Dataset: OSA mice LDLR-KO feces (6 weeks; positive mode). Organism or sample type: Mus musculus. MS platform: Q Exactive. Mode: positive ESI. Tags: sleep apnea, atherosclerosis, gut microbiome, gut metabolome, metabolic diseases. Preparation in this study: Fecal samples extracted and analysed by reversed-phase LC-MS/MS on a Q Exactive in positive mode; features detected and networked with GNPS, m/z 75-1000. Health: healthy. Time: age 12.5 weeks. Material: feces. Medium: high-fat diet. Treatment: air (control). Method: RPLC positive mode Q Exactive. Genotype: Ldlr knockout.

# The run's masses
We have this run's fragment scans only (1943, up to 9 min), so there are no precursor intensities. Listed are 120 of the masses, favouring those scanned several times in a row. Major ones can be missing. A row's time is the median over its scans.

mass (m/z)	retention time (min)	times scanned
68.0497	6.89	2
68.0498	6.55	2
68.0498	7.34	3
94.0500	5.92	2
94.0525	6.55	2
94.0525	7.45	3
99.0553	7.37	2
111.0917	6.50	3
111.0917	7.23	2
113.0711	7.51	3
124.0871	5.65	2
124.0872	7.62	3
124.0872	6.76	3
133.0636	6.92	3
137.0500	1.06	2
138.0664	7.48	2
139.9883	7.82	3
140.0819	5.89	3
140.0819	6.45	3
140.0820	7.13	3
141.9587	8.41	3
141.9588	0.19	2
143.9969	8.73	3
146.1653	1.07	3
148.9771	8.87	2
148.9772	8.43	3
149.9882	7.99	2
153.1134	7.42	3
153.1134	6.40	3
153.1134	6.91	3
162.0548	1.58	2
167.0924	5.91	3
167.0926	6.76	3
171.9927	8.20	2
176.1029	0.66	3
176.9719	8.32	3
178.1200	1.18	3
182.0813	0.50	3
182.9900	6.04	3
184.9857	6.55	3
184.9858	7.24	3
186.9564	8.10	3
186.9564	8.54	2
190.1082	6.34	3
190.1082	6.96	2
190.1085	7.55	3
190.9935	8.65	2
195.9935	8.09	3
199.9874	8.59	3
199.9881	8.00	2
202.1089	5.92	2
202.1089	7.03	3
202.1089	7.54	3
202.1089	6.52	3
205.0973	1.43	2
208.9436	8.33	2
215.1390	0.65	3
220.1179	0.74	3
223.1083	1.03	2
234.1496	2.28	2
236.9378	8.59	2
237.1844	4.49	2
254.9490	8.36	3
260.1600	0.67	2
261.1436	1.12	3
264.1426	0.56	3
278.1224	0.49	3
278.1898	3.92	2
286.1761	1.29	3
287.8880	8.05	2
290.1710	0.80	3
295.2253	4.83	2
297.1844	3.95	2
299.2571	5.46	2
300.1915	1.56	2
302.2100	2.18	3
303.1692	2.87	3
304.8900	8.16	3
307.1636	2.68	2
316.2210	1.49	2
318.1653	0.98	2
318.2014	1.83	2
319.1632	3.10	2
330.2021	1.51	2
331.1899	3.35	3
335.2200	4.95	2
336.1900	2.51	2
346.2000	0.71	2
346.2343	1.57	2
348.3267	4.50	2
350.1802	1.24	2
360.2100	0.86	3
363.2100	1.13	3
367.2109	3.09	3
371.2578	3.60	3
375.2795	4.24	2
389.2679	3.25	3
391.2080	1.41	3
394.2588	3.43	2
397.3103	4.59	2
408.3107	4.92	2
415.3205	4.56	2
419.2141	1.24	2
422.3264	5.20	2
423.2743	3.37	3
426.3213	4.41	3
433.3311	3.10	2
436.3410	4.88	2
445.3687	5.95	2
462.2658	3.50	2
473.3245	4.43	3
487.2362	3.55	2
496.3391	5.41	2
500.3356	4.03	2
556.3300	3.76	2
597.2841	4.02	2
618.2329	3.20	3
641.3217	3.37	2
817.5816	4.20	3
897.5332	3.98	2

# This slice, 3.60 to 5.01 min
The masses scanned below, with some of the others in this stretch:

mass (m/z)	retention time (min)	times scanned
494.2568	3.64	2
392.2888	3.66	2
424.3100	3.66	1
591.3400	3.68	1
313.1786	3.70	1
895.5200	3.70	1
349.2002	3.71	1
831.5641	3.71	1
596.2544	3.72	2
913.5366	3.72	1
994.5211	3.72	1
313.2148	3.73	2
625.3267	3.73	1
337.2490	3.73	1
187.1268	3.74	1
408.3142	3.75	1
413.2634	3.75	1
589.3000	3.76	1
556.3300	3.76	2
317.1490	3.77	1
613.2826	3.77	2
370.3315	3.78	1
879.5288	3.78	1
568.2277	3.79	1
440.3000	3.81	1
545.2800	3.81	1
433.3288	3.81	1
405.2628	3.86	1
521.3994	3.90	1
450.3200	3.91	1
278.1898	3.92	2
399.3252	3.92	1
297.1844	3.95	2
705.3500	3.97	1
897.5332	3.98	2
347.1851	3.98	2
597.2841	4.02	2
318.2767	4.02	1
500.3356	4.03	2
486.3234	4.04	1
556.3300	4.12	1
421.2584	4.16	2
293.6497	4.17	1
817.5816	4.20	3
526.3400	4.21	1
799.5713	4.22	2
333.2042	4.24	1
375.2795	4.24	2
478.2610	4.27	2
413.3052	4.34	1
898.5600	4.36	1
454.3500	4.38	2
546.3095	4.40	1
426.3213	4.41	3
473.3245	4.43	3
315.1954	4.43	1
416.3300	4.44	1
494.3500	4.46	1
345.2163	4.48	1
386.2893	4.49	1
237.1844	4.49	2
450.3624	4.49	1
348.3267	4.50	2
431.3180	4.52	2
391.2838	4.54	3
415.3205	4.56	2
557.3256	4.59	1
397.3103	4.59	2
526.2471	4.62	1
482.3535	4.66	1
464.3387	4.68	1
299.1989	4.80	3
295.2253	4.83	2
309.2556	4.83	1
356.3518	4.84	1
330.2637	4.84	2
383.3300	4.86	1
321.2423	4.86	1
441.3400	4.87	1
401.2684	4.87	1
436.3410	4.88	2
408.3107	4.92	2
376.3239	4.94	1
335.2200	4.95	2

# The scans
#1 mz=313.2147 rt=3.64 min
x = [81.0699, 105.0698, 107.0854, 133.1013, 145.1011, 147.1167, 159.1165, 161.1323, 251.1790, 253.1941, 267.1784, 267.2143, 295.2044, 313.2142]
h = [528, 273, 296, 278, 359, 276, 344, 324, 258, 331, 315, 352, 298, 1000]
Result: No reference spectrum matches. Formula: undetermined. Losses from the precursor: H2O to 295.2044, C2H4O2 to 253.1941. Small ions: 161.1323 C12H17+, 159.1165 C12H15+, 147.1167 C11H15+, 145.1011 C11H13+, 133.1013 C10H13+, 107.0854 C8H11+, 105.0698 C8H9+, 81.0699 C6H9+.

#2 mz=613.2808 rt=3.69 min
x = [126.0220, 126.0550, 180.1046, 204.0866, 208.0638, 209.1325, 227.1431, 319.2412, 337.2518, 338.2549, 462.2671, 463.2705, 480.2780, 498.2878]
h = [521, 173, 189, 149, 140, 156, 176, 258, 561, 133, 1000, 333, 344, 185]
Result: Tentatively 3-Sulfocholyltaurine, CC(CCC(=O)NCCS(=O)(=O)O)C1CCC2C3C(O)CC4CC(OS(=O)(=O)O)CCC4(C)C3CC(O)C12C or a related isomer (C26H45NO10S2, [M+NH4]+). Class: Steroids and steroid derivatives.
Peak formulas, by exact mass:
126.0220: C2H8NO3S+
126.0550: C6H8NO2+
180.1046: C7H18NO2S+
208.0638: C7H14NO4S+
227.1431: C16H19O+
462.2671: C22H40NO9+
Candidates for C26H45NO10S2 [M+NH4]+, with the chance of each:
3-Sulfocholyltaurine, CC(CCC(=O)NCCS(=O)(=O)O)C1CCC2C3C(O)CC4CC(OS(=O)(=O)O)CCC4(C)C3CC(O)C12C: 28%
CC(CCC(=O)NCCS(=O)(=O)O)C1CCC2C3C(OS(=O)(=O)O)CC4CC(O)CCC4(C)C3CC(O)C12C: 14%
CC(CCC(=O)NCCS(=O)(=O)O)C1CCC2C3C(O)CC4CC(O)CCC4(C)C3CC(OS(=O)(=O)O)C12C (in silico): 3%
something else: 55%

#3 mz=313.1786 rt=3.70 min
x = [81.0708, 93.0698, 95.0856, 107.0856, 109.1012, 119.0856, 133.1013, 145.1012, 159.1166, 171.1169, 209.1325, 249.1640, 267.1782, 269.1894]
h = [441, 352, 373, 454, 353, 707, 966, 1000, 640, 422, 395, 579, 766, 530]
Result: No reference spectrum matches. Formula: undetermined. Losses from the precursor: CO2 to 269.1894, CH2O2 + H2O to 249.1640. Small ions: 171.1169 C13H15+, 159.1166 C12H15+, 145.1012 C11H13+, 133.1013 C10H13+, 119.0856 C9H11+, 109.1012 C8H13+, 107.0856 C8H11+, 95.0856 C7H11+, 93.0698 C7H9+, 81.0708 C6H9+.

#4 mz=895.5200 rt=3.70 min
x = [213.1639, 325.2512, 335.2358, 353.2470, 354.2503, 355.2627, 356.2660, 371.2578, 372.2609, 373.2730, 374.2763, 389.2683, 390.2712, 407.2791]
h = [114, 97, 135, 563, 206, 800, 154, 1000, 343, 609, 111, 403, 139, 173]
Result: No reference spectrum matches. Formula: undetermined.

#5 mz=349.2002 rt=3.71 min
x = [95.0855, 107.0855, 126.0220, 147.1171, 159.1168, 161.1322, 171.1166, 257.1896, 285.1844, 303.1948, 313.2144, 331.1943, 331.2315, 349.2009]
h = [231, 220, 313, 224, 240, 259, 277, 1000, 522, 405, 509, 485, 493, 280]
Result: C20H29O5+; most likely C20H28O5 as [M+H]+. No structure assigned.
Peak formulas, by exact mass:
95.0855: C7H11+
107.0855: C8H11+
147.1171: C11H15+
159.1168: C12H15+
161.1322: C12H17+
171.1166: C13H15+
257.1896: C18H25O+ (C2H4O4 lost)
285.1844: C19H25O2+ (CH2O2 + H2O lost)
303.1948: C19H27O3+ (CH2O2 lost)
349.2009: C20H29O5+ precursor

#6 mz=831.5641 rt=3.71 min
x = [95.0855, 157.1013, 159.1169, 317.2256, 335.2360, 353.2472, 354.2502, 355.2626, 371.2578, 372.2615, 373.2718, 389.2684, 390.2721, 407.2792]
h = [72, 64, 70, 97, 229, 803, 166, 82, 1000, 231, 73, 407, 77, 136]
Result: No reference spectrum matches. Formula: undetermined. Small ions: 159.1169 C12H15+, 157.1013 C12H13+, 95.0855 C7H11+.

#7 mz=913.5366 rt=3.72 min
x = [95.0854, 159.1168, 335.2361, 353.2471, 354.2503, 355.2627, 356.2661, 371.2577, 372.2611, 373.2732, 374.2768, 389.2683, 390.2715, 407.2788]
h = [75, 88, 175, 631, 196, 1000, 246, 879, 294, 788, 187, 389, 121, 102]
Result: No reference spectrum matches. Formula: undetermined. Small ions: 159.1168 C12H15+, 95.0854 C7H11+.

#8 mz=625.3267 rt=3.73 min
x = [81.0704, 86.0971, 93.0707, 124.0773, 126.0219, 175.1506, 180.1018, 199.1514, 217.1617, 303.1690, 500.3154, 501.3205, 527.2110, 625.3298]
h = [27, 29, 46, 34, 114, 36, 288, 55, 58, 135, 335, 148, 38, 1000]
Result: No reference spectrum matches. Formula: undetermined. Small ions: 93.0707 C7H9+, 86.0971 C5H12N+, 81.0704 C6H9+.

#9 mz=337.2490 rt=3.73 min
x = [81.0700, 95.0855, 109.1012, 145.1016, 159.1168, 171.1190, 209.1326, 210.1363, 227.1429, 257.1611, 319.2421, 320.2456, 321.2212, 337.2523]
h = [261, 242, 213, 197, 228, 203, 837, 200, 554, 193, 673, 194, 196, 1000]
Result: Best ion formula, uncertain: C24H33O+.
Peak formulas, by exact mass:
81.0700: C6H9+
95.0855: C7H11+
109.1012: C8H13+
145.1016: C11H13+
159.1168: C12H15+
209.1326: C16H17+
227.1429: C16H19O+
319.2421: C24H31+ (H2O lost)
321.2212: C23H29O+ (CH4 lost)
337.2523: C24H33O+ precursor

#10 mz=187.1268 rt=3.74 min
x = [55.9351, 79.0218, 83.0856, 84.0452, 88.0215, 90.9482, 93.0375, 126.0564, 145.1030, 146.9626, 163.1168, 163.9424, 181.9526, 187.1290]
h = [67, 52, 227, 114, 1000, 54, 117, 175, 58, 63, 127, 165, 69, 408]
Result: Best ion formula, uncertain: C9H19N2S+. The call may need more than this one scan.
Peak formulas, by exact mass:
83.0856: C6H11+
88.0215: C3H6NS+ (C6H13N lost)
Candidates for C9H18N2S [M+H]+, with the chance of each:
3-cyclohexyl-1,1-dimethylthiourea, CN(C)C(=S)NC1CCCCC1: 41%
something else: 59%

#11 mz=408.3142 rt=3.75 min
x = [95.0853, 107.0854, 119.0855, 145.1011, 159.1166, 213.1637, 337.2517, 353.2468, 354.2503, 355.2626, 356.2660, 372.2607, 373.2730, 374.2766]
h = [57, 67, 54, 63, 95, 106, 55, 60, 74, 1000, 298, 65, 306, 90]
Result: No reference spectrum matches. Formula: undetermined. Small ions: 159.1166 C12H15+, 145.1011 C11H13+, 119.0855 C9H11+, 107.0854 C8H11+, 95.0853 C7H11+.

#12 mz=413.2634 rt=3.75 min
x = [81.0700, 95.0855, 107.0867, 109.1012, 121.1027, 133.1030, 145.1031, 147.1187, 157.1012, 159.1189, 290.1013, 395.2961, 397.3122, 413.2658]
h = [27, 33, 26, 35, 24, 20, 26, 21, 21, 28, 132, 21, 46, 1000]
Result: Best ion formula, uncertain: C24H38NaO4+. This scan alone may not settle the call.

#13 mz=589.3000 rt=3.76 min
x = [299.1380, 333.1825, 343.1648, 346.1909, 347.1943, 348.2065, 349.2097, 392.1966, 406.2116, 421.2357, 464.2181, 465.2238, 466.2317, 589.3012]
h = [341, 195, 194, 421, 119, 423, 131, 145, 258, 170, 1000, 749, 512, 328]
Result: C33H41N4O6+; most likely C33H40N4O6 as [M+H]+. No structure assigned.
Peak formulas, by exact mass:
299.1380: C17H19N2O3+
333.1825: C18H25N2O4+
343.1648: C19H23N2O4+
346.1909: C22H24N3O+
348.2065: C22H26N3O+
392.1966: C23H26N3O3+
406.2116: C24H28N3O3+
464.2181: C26H30N3O5+
465.2238: C26H31N3O5+•
466.2317: C26H32N3O5+
589.3012: C33H41N4O6+ precursor
Candidates for C33H40N4O6 [M+H]+, with the chance of each:
CC=C1C(=CC2=NC(=Cc3[nH]c(CC4NC(=O)C(CC)=C4C)c(C)c3CCC(=O)O)C(CCC(=O)O)=C2C)NC(=O)C1C (in silico): 13%
something else: 87%

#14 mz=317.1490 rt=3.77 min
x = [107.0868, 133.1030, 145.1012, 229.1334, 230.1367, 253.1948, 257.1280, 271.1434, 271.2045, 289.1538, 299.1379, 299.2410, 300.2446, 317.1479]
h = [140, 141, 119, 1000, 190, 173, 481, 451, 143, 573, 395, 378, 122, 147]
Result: Ion formula C17H21N2O4+; adduct and structure open.
Peak formulas, by exact mass:
145.1012: C11H13+
229.1334: C14H17N2O+ (C3H4O3 lost)
257.1280: C15H17N2O2+ (C2H4O2 lost)
271.1434: C16H19N2O2+ (CH2O2 lost)
289.1538: C16H21N2O3+ (CO lost)
299.1379: C17H19N2O3+ (H2O lost)
317.1479: C17H21N2O4+ precursor

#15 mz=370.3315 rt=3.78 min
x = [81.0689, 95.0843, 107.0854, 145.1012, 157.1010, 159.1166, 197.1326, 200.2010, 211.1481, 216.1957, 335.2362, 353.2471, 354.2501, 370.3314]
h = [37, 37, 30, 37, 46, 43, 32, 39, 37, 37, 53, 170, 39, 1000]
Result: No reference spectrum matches. Formula: undetermined. Small ions: 159.1166 C12H15+, 157.1010 C12H13+, 145.1012 C11H13+, 107.0854 C8H11+.

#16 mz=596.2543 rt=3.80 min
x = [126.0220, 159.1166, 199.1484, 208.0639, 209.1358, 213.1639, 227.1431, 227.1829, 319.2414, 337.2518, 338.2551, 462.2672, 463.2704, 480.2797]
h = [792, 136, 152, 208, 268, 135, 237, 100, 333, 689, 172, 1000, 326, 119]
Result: Tentatively 3-Sulfocholyltaurine, CC(CCC(=O)NCCS(=O)(=O)O)C1CCC2C3C(O)CC4CC(OS(=O)(=O)O)CCC4(C)C3CC(O)C12C or a related isomer (C26H45NO10S2, [M+H]+). Class: Steroids and steroid derivatives.
Peak formulas, by exact mass:
126.0220: C2H8NO3S+
159.1166: C12H15+
199.1484: C15H19+
208.0639: C7H14NO4S+
209.1358: C13H21S+
213.1639: C16H21+
227.1431: C16H19O+
227.1829: C14H27S+
319.2414: C24H31+
337.2518: C24H33O+
462.2672: C22H40NO9+
Candidates for C26H45NO10S2 [M+H]+, with the chance of each:
3-Sulfocholyltaurine, CC(CCC(=O)NCCS(=O)(=O)O)C1CCC2C3C(O)CC4CC(OS(=O)(=O)O)CCC4(C)C3CC(O)C12C: 40%
CC(CCC(=O)NCCS(=O)(=O)O)C1CCC2C3C(OS(=O)(=O)O)CC4CC(O)CCC4(C)C3CC(O)C12C: 13%
CC(CCC(=O)NCCS(=O)(=O)O)C1CCC2C3C(OS(=O)(=O)O)C(O)C4CC(O)CCC4(C)C3CCC12C: 6%
something else: 41%

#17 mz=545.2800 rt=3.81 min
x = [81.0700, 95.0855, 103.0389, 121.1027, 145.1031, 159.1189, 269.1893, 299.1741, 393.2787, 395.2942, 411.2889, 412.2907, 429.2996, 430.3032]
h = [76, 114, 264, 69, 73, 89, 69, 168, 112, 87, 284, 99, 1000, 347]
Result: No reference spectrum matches. Formula: undetermined. Small ions: 103.0389 C4H7O3+, 95.0855 C7H11+, 81.0700 C6H9+.

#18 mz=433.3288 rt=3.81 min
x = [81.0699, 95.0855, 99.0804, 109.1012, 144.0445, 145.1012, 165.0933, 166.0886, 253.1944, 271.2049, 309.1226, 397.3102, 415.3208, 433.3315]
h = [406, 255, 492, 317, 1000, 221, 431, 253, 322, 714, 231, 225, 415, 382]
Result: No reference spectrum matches. Formula: undetermined. Small ions: 145.1012 C11H13+, 109.1012 C8H13+, 95.0855 C7H11+, 81.0699 C6H9+.

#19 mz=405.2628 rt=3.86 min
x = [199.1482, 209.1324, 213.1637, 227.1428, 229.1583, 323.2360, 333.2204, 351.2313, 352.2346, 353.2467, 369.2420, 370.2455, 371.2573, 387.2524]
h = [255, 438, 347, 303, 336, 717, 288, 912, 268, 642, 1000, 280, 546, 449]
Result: Level 3: related to the [M+H-2H2O]+ ion of 3alpha,6beta,7beta,12alpha-Tetrahydroxy-5beta-cholan-24-oic Acid, CC(CCC(=O)O)C1CCC2C3C(O)C(O)C4CC(O)CCC4(C)C3CC(O)C12C, with +O (+15.9949 Da). 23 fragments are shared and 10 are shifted. That gives C24H37O5+. The scaffold is a hypothesis.
Peak formulas, by exact mass:
199.1482: C15H19+
209.1324: C16H17+
213.1637: C16H21+
227.1428: C16H19O+
229.1583: C16H21O+
323.2360: C23H31O+
333.2204: C24H29O+
351.2313: C24H31O2+ (3 H2O lost)
369.2420: C24H33O3+ (2 H2O lost)
387.2524: C24H35O4+ (H2O lost)

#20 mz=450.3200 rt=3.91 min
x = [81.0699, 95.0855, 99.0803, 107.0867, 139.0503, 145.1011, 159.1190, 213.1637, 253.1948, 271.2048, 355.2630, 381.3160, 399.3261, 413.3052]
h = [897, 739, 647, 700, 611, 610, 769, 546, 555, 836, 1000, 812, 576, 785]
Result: Ion formula C26H44NO5+; adduct and structure open.
Peak formulas, by exact mass:
81.0699: C6H9+
95.0855: C7H11+
99.0803: C6H11O+
145.1011: C11H13+
213.1637: C16H21+
271.2048: C19H27O+
355.2630: C24H35O2+

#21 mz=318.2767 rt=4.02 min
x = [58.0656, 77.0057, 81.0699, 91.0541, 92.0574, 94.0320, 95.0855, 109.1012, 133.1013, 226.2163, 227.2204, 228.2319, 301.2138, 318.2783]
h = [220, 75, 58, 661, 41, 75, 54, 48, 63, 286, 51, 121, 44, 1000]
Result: C21H36NO+; most likely C21H36NO as [M]+. No structure assigned. Class: Benzene and substituted derivatives.
Peak formulas, by exact mass:
58.0656: C3H8N+
81.0699: C6H9+
91.0541: C7H7+
95.0855: C7H11+
109.1012: C8H13+
133.1013: C10H13+
226.2163: C14H28NO+ (C7H8 lost)
228.2319: C14H30NO+ (C7H6 lost)
318.2783: C21H36NO+ precursor
Candidates for C21H36NO [M]+, with the chance of each:
CC(=O)CCCCCCCCCC[N+](C)(C)Cc1ccccc1 (in silico): 17%
something else: 83%

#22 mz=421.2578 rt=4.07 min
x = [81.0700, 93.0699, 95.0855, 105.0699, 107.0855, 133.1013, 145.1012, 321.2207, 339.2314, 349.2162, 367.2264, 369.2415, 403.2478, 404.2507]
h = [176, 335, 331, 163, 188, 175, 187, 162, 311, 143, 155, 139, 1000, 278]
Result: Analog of Digitoxigenin (CC12CCC(O)CC1CCC1C2CCC2(C)C(C3=CC(=O)OC3)CCC12O); mass difference +46.0055, +CH2O2. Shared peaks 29, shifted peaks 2. So [M+H]+ of C24H36O6. Treat the relationship as a lead only.
Peak formulas, by exact mass:
81.0700: C6H9+
93.0699: C7H9+
95.0855: C7H11+
105.0699: C8H9+
107.0855: C8H11+
133.1013: C10H13+
145.1012: C11H13+
321.2207: C23H29O+
339.2314: C23H31O2+
367.2264: C24H31O3+ (3 H2O lost)
403.2478: C24H35O5+ (H2O lost)

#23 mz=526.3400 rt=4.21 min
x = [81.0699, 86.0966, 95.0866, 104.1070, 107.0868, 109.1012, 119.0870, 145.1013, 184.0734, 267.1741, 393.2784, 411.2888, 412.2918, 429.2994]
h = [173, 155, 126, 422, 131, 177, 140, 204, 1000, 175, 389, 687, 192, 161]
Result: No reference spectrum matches. Formula: undetermined. Small ions: 145.1013 C11H13+, 109.1012 C8H13+, 104.1070 C5H14NO+, 95.0866 C7H11+, 86.0966 C5H12N+, 81.0699 C6H9+.

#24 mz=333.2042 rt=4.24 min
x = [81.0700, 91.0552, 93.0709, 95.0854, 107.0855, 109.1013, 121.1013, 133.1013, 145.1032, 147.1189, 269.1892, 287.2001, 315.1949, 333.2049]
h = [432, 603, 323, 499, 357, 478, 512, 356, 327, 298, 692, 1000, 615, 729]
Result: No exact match. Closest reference: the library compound, CC1CCC2(CO)C(C(=O)O)=CCCC2C1(C)CCC(CO)CCO ([M+H-2H2O]+ 319.2268), shifted by +13.9793 (+O -H2). 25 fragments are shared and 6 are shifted. That gives C20H29O4+. The scaffold is a hypothesis.
Peak formulas, by exact mass:
81.0700: C6H9+
91.0552: C7H7+
93.0709: C7H9+
95.0854: C7H11+
107.0855: C8H11+
109.1013: C8H13+
121.1013: C9H13+
133.1013: C10H13+
269.1892: C19H25O+ (CH2O2 + H2O lost)
287.2001: C19H27O2+ (CH2O2 lost)
315.1949: C20H27O3+ (H2O lost)
333.2049: C20H29O4+ precursor

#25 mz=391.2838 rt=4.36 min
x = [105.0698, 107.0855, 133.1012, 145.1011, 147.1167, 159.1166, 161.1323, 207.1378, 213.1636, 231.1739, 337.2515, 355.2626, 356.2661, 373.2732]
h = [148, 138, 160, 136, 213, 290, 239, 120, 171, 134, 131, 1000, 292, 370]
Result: [M+H-H2O]+, C24H40O5, CC(CCC(=O)O)C1CCC2C3C(O)CC4CC(O)CCC4(C)C3CC(O)C12C, cholic acid [level 2] The spectrum does not separate it from Muricholic acid (CC(CCC(=O)O)C1CCC2C3C(O)C(O)C4CC(O)CCC4(C)C3CCC12C).
Peak formulas, by exact mass:
105.0698: C8H9+
107.0855: C8H11+
133.1012: C10H13+
145.1011: C11H13+
147.1167: C11H15+
159.1166: C12H15+
161.1323: C12H17+
207.1378: C13H19O2+
213.1636: C16H21+
231.1739: C16H23O+
337.2515: C24H33O+ (3 H2O lost)
355.2626: C24H35O2+ (2 H2O lost)
373.2732: C24H37O3+ (H2O lost)

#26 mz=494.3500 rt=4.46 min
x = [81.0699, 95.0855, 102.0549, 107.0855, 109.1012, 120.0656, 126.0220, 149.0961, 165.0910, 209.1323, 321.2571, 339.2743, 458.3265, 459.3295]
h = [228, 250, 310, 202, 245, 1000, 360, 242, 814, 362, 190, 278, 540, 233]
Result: Tentative: Thr-UDCA (C28H47NO6, [M+H]+), CC(O)C(NC(=O)CCC(C)C1CCC2C3C(O)CC4CC(O)CCC4(C)C3CCC12C)C(=O)O, or a close isomer. The spectrum does not separate it from Thr-HDCA (CC(O)C(NC(=O)CCC(C)C1CCC2C3CC(O)C4CC(O)CCC4(C)C3CCC12C)C(=O)O).
Peak formulas, by exact mass:
81.0699: C6H9+
95.0855: C7H11+
102.0549: C4H8NO2+
107.0855: C8H11+
109.1012: C8H13+
120.0656: C4H10NO3+
458.3265: C28H44NO4+ (2 H2O lost)

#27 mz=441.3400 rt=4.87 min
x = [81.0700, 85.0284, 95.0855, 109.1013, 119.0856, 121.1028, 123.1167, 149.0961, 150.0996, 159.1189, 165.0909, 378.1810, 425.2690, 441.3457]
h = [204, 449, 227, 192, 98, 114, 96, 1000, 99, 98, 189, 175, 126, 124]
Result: Ion formula C29H45O3+; adduct and structure open.
Peak formulas, by exact mass:
81.0700: C6H9+
85.0284: C4H5O2+
95.0855: C7H11+
109.1013: C8H13+
119.0856: C9H11+
123.1167: C9H15+
149.0961: C10H13O+
165.0909: C10H13O2+
Candidates, with the chance of each:
13'-hydroxy-alpha-tocotrienol, CC(=CCCC(C)=CCCC(C)=CCCC1(C)CCc2c(C)c(O)c(C)c(C)c2O1)CO as [M+H]+: 10%
CC(C)C1=C2C3CCC4C(C)(CCC5C(C)(C)C(O)CCC54C)C3CCC2(C=O)CC1=O as [M+H]+: 6%
CC(=CCCC(C)=CCCC(C)=CCCC(C)(O)CCc1c(C)c(O)c(C)c(C)c1O)CO as [M+H-H2O]+: 4%
CC1C(=O)CCC2C3(C)CCC4CC5CC(C)(C)CCC5(C)CC4(C)C3C(=O)CC12C=O as [M+H]+: 3%
something else: 77%

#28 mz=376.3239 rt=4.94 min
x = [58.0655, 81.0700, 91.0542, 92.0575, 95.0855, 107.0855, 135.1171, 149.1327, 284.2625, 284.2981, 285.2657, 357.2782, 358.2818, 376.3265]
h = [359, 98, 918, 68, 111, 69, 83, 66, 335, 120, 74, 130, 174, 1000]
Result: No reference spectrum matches. Formula: undetermined. Small ions: 149.1327 C11H17+, 135.1171 C10H15+, 107.0855 C8H11+, 95.0855 C7H11+, 91.0542 C7H7+, 81.0700 C6H9+, 58.0655 C3H8N+.

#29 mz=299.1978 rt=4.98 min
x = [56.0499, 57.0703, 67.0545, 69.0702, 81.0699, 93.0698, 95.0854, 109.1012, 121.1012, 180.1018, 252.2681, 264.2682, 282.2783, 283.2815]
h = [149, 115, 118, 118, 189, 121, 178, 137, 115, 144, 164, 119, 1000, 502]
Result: Ion formula C18H28NaO2+; adduct and structure open. Another ion of the same compound would help confirm this. Much of the strong signal is not assigned to this ion.

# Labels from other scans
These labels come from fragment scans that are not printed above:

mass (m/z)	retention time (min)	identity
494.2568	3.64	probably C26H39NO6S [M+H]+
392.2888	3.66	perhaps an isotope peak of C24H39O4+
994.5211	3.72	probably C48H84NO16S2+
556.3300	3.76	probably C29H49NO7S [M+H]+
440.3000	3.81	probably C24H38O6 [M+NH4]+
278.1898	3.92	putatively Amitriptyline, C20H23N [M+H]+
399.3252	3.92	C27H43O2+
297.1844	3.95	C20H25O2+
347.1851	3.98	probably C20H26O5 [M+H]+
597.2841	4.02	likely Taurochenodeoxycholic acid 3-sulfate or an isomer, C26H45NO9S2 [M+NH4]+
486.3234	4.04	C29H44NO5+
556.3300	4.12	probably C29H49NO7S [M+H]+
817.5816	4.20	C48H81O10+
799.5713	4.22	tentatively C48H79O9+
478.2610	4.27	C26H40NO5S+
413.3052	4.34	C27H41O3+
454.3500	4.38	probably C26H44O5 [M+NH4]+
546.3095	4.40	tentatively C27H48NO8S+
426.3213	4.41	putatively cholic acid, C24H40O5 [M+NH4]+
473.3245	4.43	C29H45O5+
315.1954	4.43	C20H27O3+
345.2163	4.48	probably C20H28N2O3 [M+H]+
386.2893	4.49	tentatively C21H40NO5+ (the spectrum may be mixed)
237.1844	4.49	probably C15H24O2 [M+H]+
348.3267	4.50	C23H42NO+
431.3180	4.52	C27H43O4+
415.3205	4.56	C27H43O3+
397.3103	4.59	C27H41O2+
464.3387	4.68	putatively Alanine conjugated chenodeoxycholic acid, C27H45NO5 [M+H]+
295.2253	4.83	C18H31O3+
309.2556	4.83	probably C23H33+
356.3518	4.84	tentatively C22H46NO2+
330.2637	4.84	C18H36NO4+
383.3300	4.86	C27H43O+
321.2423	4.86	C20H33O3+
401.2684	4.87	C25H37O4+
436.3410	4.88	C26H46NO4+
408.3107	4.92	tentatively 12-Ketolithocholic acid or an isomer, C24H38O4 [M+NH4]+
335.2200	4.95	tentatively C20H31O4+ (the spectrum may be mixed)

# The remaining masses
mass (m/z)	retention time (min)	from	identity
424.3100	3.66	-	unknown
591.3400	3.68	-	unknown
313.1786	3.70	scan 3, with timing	probably [M+H-2H2O]+ of the molecule that gives 349.2002 (C20H28O5)
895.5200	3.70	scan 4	unknown
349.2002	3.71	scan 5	probably C20H28O5 [M+H]+
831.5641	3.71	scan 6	unknown
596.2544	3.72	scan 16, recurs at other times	tentatively 3-Sulfocholyltaurine or an isomer, C26H45NO10S2 [M+H]+ (perhaps background, or a peak's tail)
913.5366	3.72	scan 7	unknown
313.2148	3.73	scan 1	unknown
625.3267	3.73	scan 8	unknown
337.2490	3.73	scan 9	tentatively C24H33O+
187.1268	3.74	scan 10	tentatively C9H19N2S+
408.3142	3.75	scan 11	unknown
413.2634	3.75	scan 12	tentatively C24H38NaO4+
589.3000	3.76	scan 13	probably C33H40N4O6 [M+H]+
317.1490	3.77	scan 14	C17H21N2O4+
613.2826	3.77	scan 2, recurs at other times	tentatively 3-Sulfocholyltaurine or an isomer, C26H45NO10S2 [M+NH4]+ (perhaps background, or a peak's tail)
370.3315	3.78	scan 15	unknown
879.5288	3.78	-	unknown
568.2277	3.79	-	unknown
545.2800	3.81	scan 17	unknown
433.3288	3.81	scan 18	unknown
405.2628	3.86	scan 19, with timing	probably [M+H-H2O]+ of the molecule that gives 440.3000 (C24H38O6)
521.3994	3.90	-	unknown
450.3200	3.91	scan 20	C26H44NO5+
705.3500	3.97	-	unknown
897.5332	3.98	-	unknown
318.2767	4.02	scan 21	probably C21H36NO [M]+
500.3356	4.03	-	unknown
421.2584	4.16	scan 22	probably C24H36O6 [M+H]+
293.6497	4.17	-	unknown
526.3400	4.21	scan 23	unknown
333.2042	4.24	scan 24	C20H29O4+
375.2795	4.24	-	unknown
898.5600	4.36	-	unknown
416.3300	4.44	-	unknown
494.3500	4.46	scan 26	tentatively Thr-UDCA or an isomer, C28H47NO6 [M+H]+
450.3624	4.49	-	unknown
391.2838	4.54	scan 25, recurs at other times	putatively cholic acid or an isomer, C24H40O5 [M+H-H2O]+ (perhaps background, or a peak's tail)
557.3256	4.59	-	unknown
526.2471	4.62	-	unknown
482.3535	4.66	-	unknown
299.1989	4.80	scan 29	probably C18H28NaO2+ (the spectrum may be mixed)
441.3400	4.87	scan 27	C29H45O3+
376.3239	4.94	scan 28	unknown

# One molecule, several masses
- At 3.71 min, 2 masses probably come from one molecule, C20H28O5: 349.2002 [M+H]+ and 313.1786 [M+H-2H2O]+.
- At 3.81 min, 2 masses probably come from one molecule, C24H38O6: 440.3000 [M+NH4]+ and 405.2628 [M+H-H2O]+.